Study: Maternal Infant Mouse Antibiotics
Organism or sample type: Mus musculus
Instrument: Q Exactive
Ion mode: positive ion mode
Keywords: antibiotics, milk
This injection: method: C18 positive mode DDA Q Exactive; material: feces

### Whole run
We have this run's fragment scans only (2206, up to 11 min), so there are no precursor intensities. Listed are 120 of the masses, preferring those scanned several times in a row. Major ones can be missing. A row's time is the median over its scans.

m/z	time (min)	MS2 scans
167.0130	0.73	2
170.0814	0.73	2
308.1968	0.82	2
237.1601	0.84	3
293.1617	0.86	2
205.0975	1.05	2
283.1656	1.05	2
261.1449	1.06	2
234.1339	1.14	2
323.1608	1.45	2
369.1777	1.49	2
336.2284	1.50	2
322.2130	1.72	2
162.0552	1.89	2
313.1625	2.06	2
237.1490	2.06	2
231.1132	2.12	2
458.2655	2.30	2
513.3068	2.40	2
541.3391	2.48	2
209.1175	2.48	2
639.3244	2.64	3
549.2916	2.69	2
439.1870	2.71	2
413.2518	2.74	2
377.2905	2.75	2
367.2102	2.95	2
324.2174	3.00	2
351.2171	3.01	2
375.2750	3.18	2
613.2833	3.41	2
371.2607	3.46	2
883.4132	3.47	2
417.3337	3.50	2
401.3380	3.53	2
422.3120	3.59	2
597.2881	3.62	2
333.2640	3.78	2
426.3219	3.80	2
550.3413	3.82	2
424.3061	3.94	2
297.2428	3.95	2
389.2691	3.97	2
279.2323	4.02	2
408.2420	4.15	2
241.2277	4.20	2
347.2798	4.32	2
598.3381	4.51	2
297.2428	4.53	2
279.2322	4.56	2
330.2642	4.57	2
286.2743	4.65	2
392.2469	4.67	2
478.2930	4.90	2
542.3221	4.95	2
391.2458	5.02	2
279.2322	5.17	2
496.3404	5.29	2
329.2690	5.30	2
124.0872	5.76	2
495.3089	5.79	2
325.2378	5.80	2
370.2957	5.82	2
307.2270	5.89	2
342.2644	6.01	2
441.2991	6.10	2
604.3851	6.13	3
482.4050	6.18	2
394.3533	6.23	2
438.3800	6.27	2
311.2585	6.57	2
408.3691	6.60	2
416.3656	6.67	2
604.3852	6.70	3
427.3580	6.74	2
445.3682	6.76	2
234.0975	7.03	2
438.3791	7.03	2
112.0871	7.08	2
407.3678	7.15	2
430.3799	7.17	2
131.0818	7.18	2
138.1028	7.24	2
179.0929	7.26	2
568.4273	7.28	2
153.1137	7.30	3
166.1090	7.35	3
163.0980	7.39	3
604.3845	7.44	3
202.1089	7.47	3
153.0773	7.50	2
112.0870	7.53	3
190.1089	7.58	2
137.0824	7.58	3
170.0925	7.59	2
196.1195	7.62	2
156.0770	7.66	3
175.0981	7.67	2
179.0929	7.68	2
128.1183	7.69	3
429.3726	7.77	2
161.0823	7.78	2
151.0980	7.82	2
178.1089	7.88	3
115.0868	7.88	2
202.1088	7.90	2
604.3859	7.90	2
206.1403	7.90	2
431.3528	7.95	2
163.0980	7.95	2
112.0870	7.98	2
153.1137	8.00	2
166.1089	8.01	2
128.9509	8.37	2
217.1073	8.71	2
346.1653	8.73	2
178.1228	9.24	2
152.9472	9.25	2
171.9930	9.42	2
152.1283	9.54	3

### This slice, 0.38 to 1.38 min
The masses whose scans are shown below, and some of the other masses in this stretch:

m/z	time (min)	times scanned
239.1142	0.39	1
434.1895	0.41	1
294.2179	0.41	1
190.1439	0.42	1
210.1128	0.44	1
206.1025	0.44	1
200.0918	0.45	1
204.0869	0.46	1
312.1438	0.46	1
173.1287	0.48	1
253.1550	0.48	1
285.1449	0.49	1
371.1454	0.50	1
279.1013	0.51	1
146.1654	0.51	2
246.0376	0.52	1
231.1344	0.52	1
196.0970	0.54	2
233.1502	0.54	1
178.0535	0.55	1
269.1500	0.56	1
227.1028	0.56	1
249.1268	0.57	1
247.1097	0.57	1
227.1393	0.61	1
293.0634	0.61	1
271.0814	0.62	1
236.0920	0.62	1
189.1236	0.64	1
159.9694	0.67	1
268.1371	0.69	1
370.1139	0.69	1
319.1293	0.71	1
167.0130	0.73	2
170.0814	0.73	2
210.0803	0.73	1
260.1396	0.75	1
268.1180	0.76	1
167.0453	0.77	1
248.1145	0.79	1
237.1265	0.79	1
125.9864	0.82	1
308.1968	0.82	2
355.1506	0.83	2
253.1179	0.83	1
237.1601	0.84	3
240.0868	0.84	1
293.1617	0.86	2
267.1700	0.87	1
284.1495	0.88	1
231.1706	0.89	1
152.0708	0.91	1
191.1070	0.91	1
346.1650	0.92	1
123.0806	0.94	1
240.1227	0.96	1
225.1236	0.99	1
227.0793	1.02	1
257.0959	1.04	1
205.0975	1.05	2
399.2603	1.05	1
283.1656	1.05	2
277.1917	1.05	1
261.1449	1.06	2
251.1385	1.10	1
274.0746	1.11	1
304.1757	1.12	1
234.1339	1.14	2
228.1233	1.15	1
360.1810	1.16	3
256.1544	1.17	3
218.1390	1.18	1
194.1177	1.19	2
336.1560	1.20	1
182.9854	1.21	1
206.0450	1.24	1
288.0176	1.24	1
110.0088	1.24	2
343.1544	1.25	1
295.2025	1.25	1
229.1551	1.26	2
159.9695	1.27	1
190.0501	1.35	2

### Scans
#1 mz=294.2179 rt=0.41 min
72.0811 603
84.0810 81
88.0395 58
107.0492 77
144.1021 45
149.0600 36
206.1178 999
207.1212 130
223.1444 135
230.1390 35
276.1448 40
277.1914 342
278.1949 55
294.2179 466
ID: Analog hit: a known compound | NCCCCNCCCNC(=O)C=Cc1ccccc1 | [M+H]+ | delta +18.0106 | +H2O. That gives C16H28N3O2+. Reads as water added: a hydrated form, or a less dehydrated ion of the same compound. The link is tentative.
Fragment ions: 294.2179: C16H28N3O2+ (precursor); 277.1914: C16H25N2O2+; 223.1444: C12H19N2O2+; 206.1178: C12H16NO2+; 149.0600: C9H9O2+; 72.0811: C4H10N+

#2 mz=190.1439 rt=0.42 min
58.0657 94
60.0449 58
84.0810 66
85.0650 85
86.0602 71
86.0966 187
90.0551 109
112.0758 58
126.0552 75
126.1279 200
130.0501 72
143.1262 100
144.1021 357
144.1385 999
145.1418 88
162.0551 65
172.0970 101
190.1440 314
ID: Ion C9H20NO3+, likely [M+H]+ of C9H19NO3; structure open. (p = 0.99).
Possible structures for C9H19NO3 [M+H]+ (probability): CCC(C)C(NC(C)CO)C(=O)O: 0.10; other: 0.90
Fragment ions: 190.1440: C9H20NO3+ (precursor); 144.1385: C8H18NO+; 144.1021: C7H14NO2+; 126.1279: C8H16N+; 112.0758: C6H10NO+; 90.0551: C3H8NO2+; 86.0966: C5H12N+; 86.0602: C4H8NO+; 85.0650: C5H9O+; 84.0810: C5H10N+; 60.0449: C2H6NO+; 58.0657: C3H8N+

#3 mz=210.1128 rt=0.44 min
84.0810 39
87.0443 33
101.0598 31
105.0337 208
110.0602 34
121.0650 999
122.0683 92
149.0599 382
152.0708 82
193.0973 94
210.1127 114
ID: Ion formula C11H16NO3+; adduct and structure open. (p = 1.00).
Fragment ions: 210.1127: C11H16NO3+ (precursor); 152.0708: C8H10NO2+; 149.0599: C9H9O2+; 121.0650: C8H9O+; 105.0337: C7H5O+

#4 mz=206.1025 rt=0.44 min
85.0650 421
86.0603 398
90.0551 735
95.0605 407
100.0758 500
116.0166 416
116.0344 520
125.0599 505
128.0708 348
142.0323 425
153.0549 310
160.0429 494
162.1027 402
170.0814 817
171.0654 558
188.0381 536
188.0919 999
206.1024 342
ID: Ion C8H16NO5+, likely [M+H]+ of C8H15NO5; structure open. (p = 0.83).
Fragment ions: 206.1024: C8H16NO5+ (precursor); 188.0919: C8H14NO4+; 171.0654: C8H11O4+; 170.0814: C8H12NO3+; 153.0549: C8H9O3+; 128.0708: C6H10NO2+; 125.0599: C7H9O2+; 116.0344: C4H6NO3+; 100.0758: C5H10NO+; 90.0551: C3H8NO2+; 86.0603: C4H8NO+; 85.0650: C5H9O+

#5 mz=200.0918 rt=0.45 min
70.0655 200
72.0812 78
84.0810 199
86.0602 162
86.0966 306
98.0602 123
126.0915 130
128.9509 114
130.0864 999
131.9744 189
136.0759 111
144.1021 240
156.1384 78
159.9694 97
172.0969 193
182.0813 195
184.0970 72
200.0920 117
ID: Ion C9H14NO4+, likely [M+H]+ of C9H13NO4; structure open. (p = 0.77).
Fragment ions: 200.0920: C9H14NO4+ (precursor); 182.0813: C9H12NO3+; 172.0969: C8H14NO3+; 144.1021: C7H14NO2+; 136.0759: C8H10NO+; 130.0864: C6H12NO2+; 126.0915: C7H12NO+; 98.0602: C5H8NO+; 86.0966: C5H12N+; 86.0602: C4H8NO+; 84.0810: C5H10N+; 72.0812: C4H10N+; 70.0655: C4H8N+

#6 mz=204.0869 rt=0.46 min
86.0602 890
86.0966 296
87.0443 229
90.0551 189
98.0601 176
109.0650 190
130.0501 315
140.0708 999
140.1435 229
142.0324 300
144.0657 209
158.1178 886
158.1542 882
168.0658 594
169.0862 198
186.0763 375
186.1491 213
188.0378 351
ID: Ion C8H14NO5+, likely [M+H]+ of C8H13NO5; structure open. (p = 0.94). Class: Carboxylic acids and derivatives.
Fragment ions: 186.0763: C8H12NO4+; 168.0658: C8H10NO3+; 144.0657: C6H10NO3+; 140.0708: C7H10NO2+; 130.0501: C5H8NO3+; 109.0650: C7H9O+; 98.0601: C5H8NO+; 90.0551: C3H8NO2+; 87.0443: C4H7O2+; 86.0966: C5H12N+; 86.0602: C4H8NO+

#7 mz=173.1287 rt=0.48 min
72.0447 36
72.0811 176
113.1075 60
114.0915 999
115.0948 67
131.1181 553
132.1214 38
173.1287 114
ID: Putatively N-(4-acetamidobutyl)acetamide (C8H16N2O2, [M+H]+): CC(=O)NCCCCNC(C)=O Regioisomers cannot be ruled out by MS2.
Fragment ions: 173.1287: C8H17N2O2+ (precursor); 131.1181: C6H15N2O+; 114.0915: C6H12NO+; 113.1075: C6H13N2+; 72.0811: C4H10N+; 72.0447: C3H6NO+

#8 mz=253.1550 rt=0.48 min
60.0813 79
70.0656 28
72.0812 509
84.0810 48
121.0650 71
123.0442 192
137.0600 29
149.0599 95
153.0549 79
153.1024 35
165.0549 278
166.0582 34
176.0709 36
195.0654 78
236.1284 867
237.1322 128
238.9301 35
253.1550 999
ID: Ion formula C13H21N2O3+; adduct and structure open. (p = 1.00).
Fragment ions: 253.1550: C13H21N2O3+ (precursor); 236.1284: C13H18NO3+; 176.0709: C10H10NO2+; 165.0549: C9H9O3+; 153.0549: C8H9O3+; 149.0599: C9H9O2+; 123.0442: C7H7O2+; 121.0650: C8H9O+; 84.0810: C5H10N+; 72.0812: C4H10N+; 60.0813: C3H10N+

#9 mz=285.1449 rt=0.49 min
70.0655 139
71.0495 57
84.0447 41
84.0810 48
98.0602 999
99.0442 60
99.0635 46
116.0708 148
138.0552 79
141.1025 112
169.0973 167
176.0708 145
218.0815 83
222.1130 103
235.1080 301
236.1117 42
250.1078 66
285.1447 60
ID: Ion formula probably C13H21N2O5+. (p = 0.59).
Fragment ions: 285.1447: C13H21N2O5+ (precursor); 250.1078: C13H16NO4+; 235.1080: C12H15N2O3+; 222.1130: C12H16NO3+; 218.0815: C12H12NO3+; 176.0708: C10H10NO2+; 169.0973: C8H13N2O2+; 141.1025: C7H13N2O+; 138.0552: C7H8NO2+; 116.0708: C5H10NO2+; 99.0442: C5H7O2+; 98.0602: C5H8NO+; 84.0810: C5H10N+; 84.0447: C4H6NO+; 71.0495: C4H7O+; 70.0655: C4H8N+

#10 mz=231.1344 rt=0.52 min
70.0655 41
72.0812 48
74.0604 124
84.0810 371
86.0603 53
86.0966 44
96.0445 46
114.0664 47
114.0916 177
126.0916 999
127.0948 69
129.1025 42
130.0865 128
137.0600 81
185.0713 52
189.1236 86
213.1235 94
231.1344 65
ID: Ion C10H19N2O4+, likely [M+H]+ of C10H18N2O4; structure open. (p = 0.93).
Possible structures for C10H18N2O4 [M+H]+ (probability): N,N'-Diacetyl-lysine, CC(=O)NCCCCC(NC(C)=O)C(=O)O: 0.19; CC(=O)NCCCCNC(=O)CCC(=O)O (in silico): 0.10; other: 0.71
Fragment ions: 231.1344: C10H19N2O4+ (precursor); 213.1235: C10H17N2O3+; 189.1236: C8H17N2O3+; 137.0600: C8H9O2+; 130.0865: C6H12NO2+; 129.1025: C6H13N2O+; 126.0916: C7H12NO+; 114.0916: C6H12NO+; 96.0445: C5H6NO+; 86.0966: C5H12N+; 86.0603: C4H8NO+; 84.0810: C5H10N+; 74.0604: C3H8NO+; 72.0812: C4H10N+; 70.0655: C4H8N+

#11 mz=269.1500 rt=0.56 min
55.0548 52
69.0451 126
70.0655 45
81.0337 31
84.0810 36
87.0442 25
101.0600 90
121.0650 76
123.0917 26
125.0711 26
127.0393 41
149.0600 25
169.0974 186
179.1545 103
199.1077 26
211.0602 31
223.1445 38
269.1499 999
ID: Ion formula probably C13H21N2O4+. (p = 0.70).
Fragment ions: 269.1499: C13H21N2O4+ (precursor); 223.1445: C12H19N2O2+; 199.1077: C9H15N2O3+; 179.1545: C11H19N2+; 169.0974: C8H13N2O2+; 149.0600: C9H9O2+; 127.0393: C6H7O3+; 125.0711: C6H9N2O+; 123.0917: C7H11N2+; 121.0650: C8H9O+; 101.0600: C5H9O2+; 87.0442: C4H7O2+; 84.0810: C5H10N+; 81.0337: C5H5O+; 70.0655: C4H8N+; 69.0451: C3H5N2+; 55.0548: C4H7+

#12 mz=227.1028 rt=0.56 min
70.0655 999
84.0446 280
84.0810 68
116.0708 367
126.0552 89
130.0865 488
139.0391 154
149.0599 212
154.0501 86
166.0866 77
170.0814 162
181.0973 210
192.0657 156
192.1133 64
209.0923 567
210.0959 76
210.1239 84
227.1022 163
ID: Ion formula C10H15N2O4+; adduct and structure open. (p = 1.00).
Fragment ions: 227.1022: C10H15N2O4+ (precursor); 209.0923: C10H13N2O3+; 192.0657: C10H10NO3+; 181.0973: C9H13N2O2+; 170.0814: C8H12NO3+; 166.0866: C9H12NO2+; 154.0501: C7H8NO3+; 149.0599: C9H9O2+; 139.0391: C7H7O3+; 130.0865: C6H12NO2+; 126.0552: C6H8NO2+; 116.0708: C5H10NO2+; 84.0810: C5H10N+; 84.0446: C4H6NO+; 70.0655: C4H8N+

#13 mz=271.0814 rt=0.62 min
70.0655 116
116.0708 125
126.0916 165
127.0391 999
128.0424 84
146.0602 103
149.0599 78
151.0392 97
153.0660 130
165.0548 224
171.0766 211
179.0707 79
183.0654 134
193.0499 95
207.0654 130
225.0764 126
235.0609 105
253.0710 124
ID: Ion C12H15O7+; neutral C12H14O7, RDBE 6; structure open.
Fragment ions: 253.0710: C12H13O6+; 235.0609: C12H11O5+; 225.0764: C11H13O5+; 207.0654: C11H11O4+; 193.0499: C10H9O4+; 183.0654: C9H11O4+; 179.0707: C10H11O3+; 165.0548: C9H9O3+; 151.0392: C8H7O3+; 149.0599: C9H9O2+; 127.0391: C6H7O3+

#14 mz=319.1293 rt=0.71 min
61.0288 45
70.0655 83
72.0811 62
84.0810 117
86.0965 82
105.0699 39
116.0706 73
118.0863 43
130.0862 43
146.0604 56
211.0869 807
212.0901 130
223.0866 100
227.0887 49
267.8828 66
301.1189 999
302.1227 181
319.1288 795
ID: Ion C16H19N2O5+, likely [M+H]+ of C16H18N2O5; structure open. (p = 0.78).
Possible structures for C16H18N2O5 [M+H]+ (probability): 1-(9H-pyrido[3,4-b]indol-1-yl)pentane-1,2,3,4,5-pentol, OCC(O)C(O)C(O)C(O)c1nccc2c1[nH]c1ccccc12 (in silico): 0.11; OCc1cc2c([nH]c3ccccc32)c(C(O)C(O)C(O)CO)n1: 0.06; 1-(1H-perimidin-2-yl)pentane-1,2,3,4,5-pentol, OCC(O)C(O)C(O)C(O)C1=Nc2cccc3cccc(c23)N1: 0.04; other: 0.79
Fragment ions: 319.1288: C16H19N2O5+ (precursor); 301.1189: C16H17N2O4+; 223.0866: C14H11N2O+; 211.0869: C13H11N2O+; 146.0604: C9H8NO+; 130.0862: C6H12NO2+; 118.0863: C5H12NO2+; 116.0706: C5H10NO2+; 86.0965: C5H12N+; 84.0810: C5H10N+; 72.0811: C4H10N+; 70.0655: C4H8N+; 61.0288: C2H5O2+

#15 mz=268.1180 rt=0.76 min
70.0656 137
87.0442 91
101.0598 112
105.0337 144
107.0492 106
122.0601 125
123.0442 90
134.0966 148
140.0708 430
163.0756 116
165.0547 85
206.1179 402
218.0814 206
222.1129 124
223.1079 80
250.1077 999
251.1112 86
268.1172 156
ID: Ion C13H18NO5+, likely [M+H]+ of C13H17NO5; structure open. (p = 0.86).
Fragment ions: 268.1172: C13H18NO5+ (precursor); 250.1077: C13H16NO4+; 222.1129: C12H16NO3+; 218.0814: C12H12NO3+; 206.1179: C12H16NO2+; 165.0547: C9H9O3+; 163.0756: C10H11O2+; 140.0708: C7H10NO2+; 134.0966: C9H12N+; 123.0442: C7H7O2+; 122.0601: C7H8NO+; 107.0492: C7H7O+; 105.0337: C7H5O+; 101.0598: C5H9O2+; 87.0442: C4H7O2+; 70.0656: C4H8N+

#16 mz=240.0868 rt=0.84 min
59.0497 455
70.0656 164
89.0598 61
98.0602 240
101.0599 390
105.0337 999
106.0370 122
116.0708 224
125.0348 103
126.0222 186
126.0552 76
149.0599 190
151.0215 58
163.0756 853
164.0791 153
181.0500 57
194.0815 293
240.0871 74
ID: Ion formula probably C11H14NO5+. (p = 0.70).
Fragment ions: 240.0871: C11H14NO5+ (precursor); 194.0815: C10H12NO3+; 181.0500: C9H9O4+; 163.0756: C10H11O2+; 149.0599: C9H9O2+; 126.0552: C6H8NO2+; 116.0708: C5H10NO2+; 105.0337: C7H5O+; 101.0599: C5H9O2+; 98.0602: C5H8NO+; 89.0598: C4H9O2+; 70.0656: C4H8N+; 59.0497: C3H7O+

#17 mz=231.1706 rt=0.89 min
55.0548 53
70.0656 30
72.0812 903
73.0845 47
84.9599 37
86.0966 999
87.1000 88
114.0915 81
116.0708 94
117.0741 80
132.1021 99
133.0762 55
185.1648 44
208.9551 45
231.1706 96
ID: C11H22N2O3, [M+H]+: ValylIsoleucine or an isomer (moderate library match). CCC(C)C(NC(=O)C(N)C(C)C)C(=O)O Could also be Leucylvaline (CC(C)CC(N)C(=O)NC(C(=O)O)C(C)C).
Fragment ions: 231.1706: C11H23N2O3+ (precursor); 185.1648: C10H21N2O+; 132.1021: C6H14NO2+; 116.0708: C5H10NO2+; 86.0966: C5H12N+; 72.0812: C4H10N+; 70.0656: C4H8N+; 55.0548: C4H7+

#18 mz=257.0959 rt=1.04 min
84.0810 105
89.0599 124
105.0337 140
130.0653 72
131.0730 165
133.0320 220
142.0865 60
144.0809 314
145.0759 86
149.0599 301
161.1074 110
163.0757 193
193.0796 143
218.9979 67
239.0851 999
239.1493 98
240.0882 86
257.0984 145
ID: Ion formula C11H17N2O3S+; adduct and structure open. (p = 0.97).
Fragment ions: 257.0984: C11H17N2O3S+ (precursor); 239.0851: C11H15N2O2S+; 193.0796: C10H13N2S+; 163.0757: C10H11O2+; 161.1074: C10H13N2+; 149.0599: C9H9O2+; 145.0759: C9H9N2+; 144.0809: C10H10N+; 142.0865: C7H12NO2+; 133.0320: C5H9O2S+; 131.0730: C9H9N+•; 130.0653: C9H8N+; 105.0337: C7H5O+; 84.0810: C5H10N+

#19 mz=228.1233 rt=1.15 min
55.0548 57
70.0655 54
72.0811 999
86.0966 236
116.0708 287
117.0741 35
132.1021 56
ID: Ion formula C11H18NO4+; adduct and structure open. (p = 0.99).
Possible structures for C11H17NO4 [M+H]+ (probability): CC=CC=C(O)C(=O)NC(C(=O)O)C(C)C (in silico): 0.07; CC(C)C(NCc1ccc(CO)o1)C(=O)O: 0.04; other: 0.89
Fragment ions: 132.1021: C6H14NO2+; 116.0708: C5H10NO2+; 86.0966: C5H12N+; 72.0811: C4H10N+; 70.0655: C4H8N+; 55.0548: C4H7+

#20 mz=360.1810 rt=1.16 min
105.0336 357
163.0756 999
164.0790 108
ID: [M+NH4]+ of C20H22O5; best candidate, uncertain: Di(propylene glycol) dibenzoate, CC(COCC(C)OC(=O)c1ccccc1)OC(=O)c1ccccc1. (p = 0.63). Class: Benzene and substituted derivatives.
Possible structures for C20H22O5 [M+NH4]+ (probability): Di(propylene glycol) dibenzoate, CC(COCC(C)OC(=O)c1ccccc1)OC(=O)c1ccccc1: 0.63; 2-(2-benzoyloxypropoxy)propyl benzoate, CC(COC(=O)c1ccccc1)OCC(C)OC(=O)c1ccccc1: 0.14; 2-(1-benzoyloxypropan-2-yloxy)propyl benzoate, CC(COC(=O)c1ccccc1)OC(C)COC(=O)c1ccccc1: 0.06; 3-(3-benzoyloxypropoxy)propyl benzoate, O=C(OCCCOCCCOC(=O)c1ccccc1)c1ccccc1: 0.04; other: 0.13
Fragment ions: 163.0756: C10H11O2+; 105.0336: C7H5O+

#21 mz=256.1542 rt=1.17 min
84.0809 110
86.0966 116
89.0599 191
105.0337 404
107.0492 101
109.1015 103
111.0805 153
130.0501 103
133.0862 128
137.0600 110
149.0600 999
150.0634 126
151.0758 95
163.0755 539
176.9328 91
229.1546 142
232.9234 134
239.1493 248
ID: Ion C13H22NO4+, likely [M+NH4]+ of C13H18O4; structure open. (p = 0.81).
Fragment ions: 163.0755: C10H11O2+; 151.0758: C9H11O2+; 137.0600: C8H9O2+; 133.0862: C6H13O3+; 111.0805: C7H11O+; 109.1015: C8H13+; 107.0492: C7H7O+; 105.0337: C7H5O+; 89.0599: C4H9O2+

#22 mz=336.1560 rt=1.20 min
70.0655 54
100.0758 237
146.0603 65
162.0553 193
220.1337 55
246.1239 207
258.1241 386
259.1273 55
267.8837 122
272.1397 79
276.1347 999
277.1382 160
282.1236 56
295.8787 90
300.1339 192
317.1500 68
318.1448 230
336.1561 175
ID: Ion formula C16H22N3O5+; adduct and structure open. (p = 0.93).
Fragment ions: 336.1561: C16H22N3O5+ (precursor); 318.1448: C16H20N3O4+; 300.1339: C16H18N3O3+; 282.1236: C16H16N3O2+; 276.1347: C14H18N3O3+; 272.1397: C15H18N3O2+; 258.1241: C14H16N3O2+; 246.1239: C13H16N3O2+; 220.1337: C13H18NO2+; 162.0553: C9H8NO2+; 146.0603: C9H8NO+; 100.0758: C5H10NO+; 70.0655: C4H8N+

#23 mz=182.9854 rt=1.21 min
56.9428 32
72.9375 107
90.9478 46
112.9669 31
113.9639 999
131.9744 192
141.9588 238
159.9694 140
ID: Reads as inorganic or metal-containing ion. (p = 0.80)

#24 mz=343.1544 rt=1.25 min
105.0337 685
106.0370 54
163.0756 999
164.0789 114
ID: [M+H]+ of C20H22O5; best candidate, uncertain: Di(propylene glycol) dibenzoate, CC(COCC(C)OC(=O)c1ccccc1)OC(=O)c1ccccc1. (p = 0.61).
Possible structures for C20H22O5 [M+H]+ (probability): Di(propylene glycol) dibenzoate, CC(COCC(C)OC(=O)c1ccccc1)OC(=O)c1ccccc1: 0.61; 2-(2-benzoyloxypropoxy)propyl benzoate, CC(COC(=O)c1ccccc1)OCC(C)OC(=O)c1ccccc1: 0.11; 3-(3-benzoyloxypropoxy)propyl benzoate, O=C(OCCCOCCCOC(=O)c1ccccc1)c1ccccc1: 0.10; 2-(1-benzoyloxypropan-2-yloxy)propyl benzoate, CC(COC(=O)c1ccccc1)OC(C)COC(=O)c1ccccc1: 0.09; other: 0.09
Fragment ions: 163.0756: C10H11O2+; 105.0337: C7H5O+

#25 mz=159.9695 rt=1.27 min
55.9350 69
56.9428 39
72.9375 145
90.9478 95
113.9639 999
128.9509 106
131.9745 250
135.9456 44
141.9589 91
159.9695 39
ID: Reads as inorganic or metal-containing ion. (p = 0.80)

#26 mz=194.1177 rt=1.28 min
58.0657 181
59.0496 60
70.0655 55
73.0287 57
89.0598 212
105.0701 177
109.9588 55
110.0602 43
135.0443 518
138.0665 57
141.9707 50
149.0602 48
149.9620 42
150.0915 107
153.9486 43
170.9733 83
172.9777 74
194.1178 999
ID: Ion formula probably C11H16NO2+. (p = 0.66).
Possible structures for C11H16NO2 [M]+ (probability): (3-carboxyphenyl)methyl-trimethylazanium, C[N+](C)(C)Cc1cccc(C(=O)O)c1: 0.34; (4-carboxyphenyl)methyl-trimethylazanium, C[N+](C)(C)Cc1ccc(C(=O)O)cc1: 0.05; other: 0.61
Fragment ions: 194.1178: C11H16NO2+ (precursor); 150.0915: C9H12NO+; 149.0602: C9H9O2+; 135.0443: C8H7O2+; 110.0602: C6H8NO+; 105.0701: C8H9+; 73.0287: C3H5O2+; 70.0655: C4H8N+; 59.0496: C3H7O+; 58.0657: C3H8N+

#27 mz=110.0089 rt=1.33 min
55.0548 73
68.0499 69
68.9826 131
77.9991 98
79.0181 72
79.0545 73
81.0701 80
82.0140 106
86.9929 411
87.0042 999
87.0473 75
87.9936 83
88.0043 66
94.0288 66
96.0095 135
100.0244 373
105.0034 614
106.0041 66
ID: Probably not a sample metabolite as such: magnesium adduct ion, MgC3H4NO2+. (p = 0.79)

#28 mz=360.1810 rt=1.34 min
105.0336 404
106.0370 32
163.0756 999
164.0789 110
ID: [M+NH4]+ of C20H22O5; best candidate, uncertain: Di(propylene glycol) dibenzoate, CC(COCC(C)OC(=O)c1ccccc1)OC(=O)c1ccccc1. (p = 0.63).
Possible structures for C20H22O5 [M+NH4]+ (probability): Di(propylene glycol) dibenzoate, CC(COCC(C)OC(=O)c1ccccc1)OC(=O)c1ccccc1: 0.63; 2-(2-benzoyloxypropoxy)propyl benzoate, CC(COC(=O)c1ccccc1)OCC(C)OC(=O)c1ccccc1: 0.14; 2-(1-benzoyloxypropan-2-yloxy)propyl benzoate, CC(COC(=O)c1ccccc1)OC(C)COC(=O)c1ccccc1: 0.06; 3-(3-benzoyloxypropoxy)propyl benzoate, O=C(OCCCOCCCOC(=O)c1ccccc1)c1ccccc1: 0.04; other: 0.13
Fragment ions: 163.0756: C10H11O2+; 105.0336: C7H5O+

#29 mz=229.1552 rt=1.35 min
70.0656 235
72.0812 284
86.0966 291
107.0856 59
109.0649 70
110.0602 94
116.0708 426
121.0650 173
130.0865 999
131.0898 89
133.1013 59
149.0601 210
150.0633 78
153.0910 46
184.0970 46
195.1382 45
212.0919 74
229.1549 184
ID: Ion C11H21N2O3+, likely [M+H]+ of C11H20N2O3; structure open. (p = 0.84).
Fragment ions: 229.1549: C11H21N2O3+ (precursor); 184.0970: C9H14NO3+; 153.0910: C9H13O2+; 133.1013: C10H13+; 130.0865: C6H12NO2+; 121.0650: C8H9O+; 116.0708: C5H10NO2+; 110.0602: C6H8NO+; 109.0649: C7H9O+; 107.0856: C8H11+; 86.0966: C5H12N+; 72.0812: C4H10N+; 70.0656: C4H8N+

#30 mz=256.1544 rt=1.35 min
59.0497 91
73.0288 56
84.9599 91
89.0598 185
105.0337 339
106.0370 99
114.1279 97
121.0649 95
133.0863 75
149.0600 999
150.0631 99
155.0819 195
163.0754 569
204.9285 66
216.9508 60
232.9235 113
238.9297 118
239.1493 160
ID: Ion C13H22NO4+, likely [M+NH4]+ of C13H18O4; structure open. Much of the strong signal is not assigned to this ion.

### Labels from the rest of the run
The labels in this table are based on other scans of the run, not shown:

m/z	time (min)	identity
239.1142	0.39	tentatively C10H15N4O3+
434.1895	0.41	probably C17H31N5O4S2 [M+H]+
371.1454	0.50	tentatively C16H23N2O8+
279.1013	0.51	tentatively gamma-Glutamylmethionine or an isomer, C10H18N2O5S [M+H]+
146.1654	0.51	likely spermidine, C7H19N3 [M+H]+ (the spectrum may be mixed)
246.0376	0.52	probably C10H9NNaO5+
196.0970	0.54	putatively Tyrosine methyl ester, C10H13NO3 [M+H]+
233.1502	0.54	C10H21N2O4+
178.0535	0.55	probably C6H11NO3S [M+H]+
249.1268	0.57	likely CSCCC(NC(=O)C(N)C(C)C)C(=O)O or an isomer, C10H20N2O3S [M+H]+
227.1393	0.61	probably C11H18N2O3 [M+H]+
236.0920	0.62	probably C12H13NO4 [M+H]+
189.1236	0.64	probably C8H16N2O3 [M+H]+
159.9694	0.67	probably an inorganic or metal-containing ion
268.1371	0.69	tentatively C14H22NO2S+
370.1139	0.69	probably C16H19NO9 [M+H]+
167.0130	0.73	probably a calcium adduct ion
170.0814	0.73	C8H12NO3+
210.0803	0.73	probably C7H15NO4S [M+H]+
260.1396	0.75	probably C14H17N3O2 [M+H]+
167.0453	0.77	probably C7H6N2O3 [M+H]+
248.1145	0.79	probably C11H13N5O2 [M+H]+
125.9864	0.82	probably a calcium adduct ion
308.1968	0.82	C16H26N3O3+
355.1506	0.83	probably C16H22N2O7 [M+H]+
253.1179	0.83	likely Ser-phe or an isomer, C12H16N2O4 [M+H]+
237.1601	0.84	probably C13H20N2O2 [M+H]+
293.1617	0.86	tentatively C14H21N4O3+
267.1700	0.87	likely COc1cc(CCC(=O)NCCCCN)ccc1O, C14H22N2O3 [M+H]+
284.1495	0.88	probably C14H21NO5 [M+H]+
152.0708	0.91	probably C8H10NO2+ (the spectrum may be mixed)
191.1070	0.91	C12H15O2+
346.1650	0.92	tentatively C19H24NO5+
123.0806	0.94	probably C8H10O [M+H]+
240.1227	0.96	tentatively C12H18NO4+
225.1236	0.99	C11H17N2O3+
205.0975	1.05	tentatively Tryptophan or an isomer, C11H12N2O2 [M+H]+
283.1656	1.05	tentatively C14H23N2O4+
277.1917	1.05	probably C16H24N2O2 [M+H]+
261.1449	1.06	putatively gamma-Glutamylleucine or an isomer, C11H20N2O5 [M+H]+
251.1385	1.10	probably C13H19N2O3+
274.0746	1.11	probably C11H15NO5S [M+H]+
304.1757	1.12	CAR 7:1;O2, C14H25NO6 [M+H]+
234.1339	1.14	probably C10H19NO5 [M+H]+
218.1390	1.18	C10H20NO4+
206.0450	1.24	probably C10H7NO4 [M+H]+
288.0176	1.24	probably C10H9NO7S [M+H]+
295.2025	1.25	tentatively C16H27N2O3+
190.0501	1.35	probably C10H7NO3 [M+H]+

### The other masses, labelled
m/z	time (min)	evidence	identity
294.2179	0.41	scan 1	C16H28N3O2+
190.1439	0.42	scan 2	probably C9H19NO3 [M+H]+
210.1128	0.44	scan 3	C11H16NO3+
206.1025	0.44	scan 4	probably C8H15NO5 [M+H]+
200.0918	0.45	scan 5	probably C9H13NO4 [M+H]+
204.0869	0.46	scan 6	probably C8H13NO5 [M+H]+
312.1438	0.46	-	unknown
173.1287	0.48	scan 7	putatively N-(4-acetamidobutyl)acetamide, C8H16N2O2 [M+H]+
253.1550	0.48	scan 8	C13H21N2O3+
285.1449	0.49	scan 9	tentatively C13H21N2O5+
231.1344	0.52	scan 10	probably C10H18N2O4 [M+H]+
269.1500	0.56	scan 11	tentatively C13H21N2O4+
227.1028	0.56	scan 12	C10H15N2O4+
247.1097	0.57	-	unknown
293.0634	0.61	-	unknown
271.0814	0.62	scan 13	C12H15O7+
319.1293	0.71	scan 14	probably C16H18N2O5 [M+H]+
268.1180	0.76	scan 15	probably C13H17NO5 [M+H]+
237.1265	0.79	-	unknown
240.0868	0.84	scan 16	tentatively C11H14NO5+
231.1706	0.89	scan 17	tentatively ValylIsoleucine or an isomer, C11H22N2O3 [M+H]+
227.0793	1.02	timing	probably [M+Na]+ of the molecule that gives 205.0975 (tentatively Tryptophan or an isomer)
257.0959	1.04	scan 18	C11H17N2O3S+
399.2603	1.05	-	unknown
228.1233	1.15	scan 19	C11H18NO4+
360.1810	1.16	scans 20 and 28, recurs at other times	tentatively Di(propylene glycol) dibenzoate, C20H22O5 [M+NH4]+, usually a lab contaminant (perhaps background, or a peak's tail)
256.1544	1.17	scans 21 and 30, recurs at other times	probably C13H18O4 [M+NH4]+ (perhaps background, or a peak's tail)
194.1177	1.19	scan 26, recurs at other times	tentatively C11H16NO2+ (perhaps background, or a peak's tail)
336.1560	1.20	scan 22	C16H22N3O5+
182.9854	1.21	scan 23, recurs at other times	probably an inorganic or metal-containing ion (perhaps background, or a peak's tail)
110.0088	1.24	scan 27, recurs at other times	probably a magnesium adduct ion (perhaps background, or a peak's tail)
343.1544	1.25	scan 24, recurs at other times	tentatively Di(propylene glycol) dibenzoate, C20H22O5 [M+H]+, usually a lab contaminant (perhaps background, or a peak's tail)
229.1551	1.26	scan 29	probably C11H20N2O3 [M+H]+
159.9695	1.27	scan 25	probably an inorganic or metal-containing ion

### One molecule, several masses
- At 1.05 min, 2 masses probably come from one molecule, tentatively Tryptophan or an isomer (C11H12N2O2): 205.0975 [M+H]+ and 227.0793 [M+Na]+.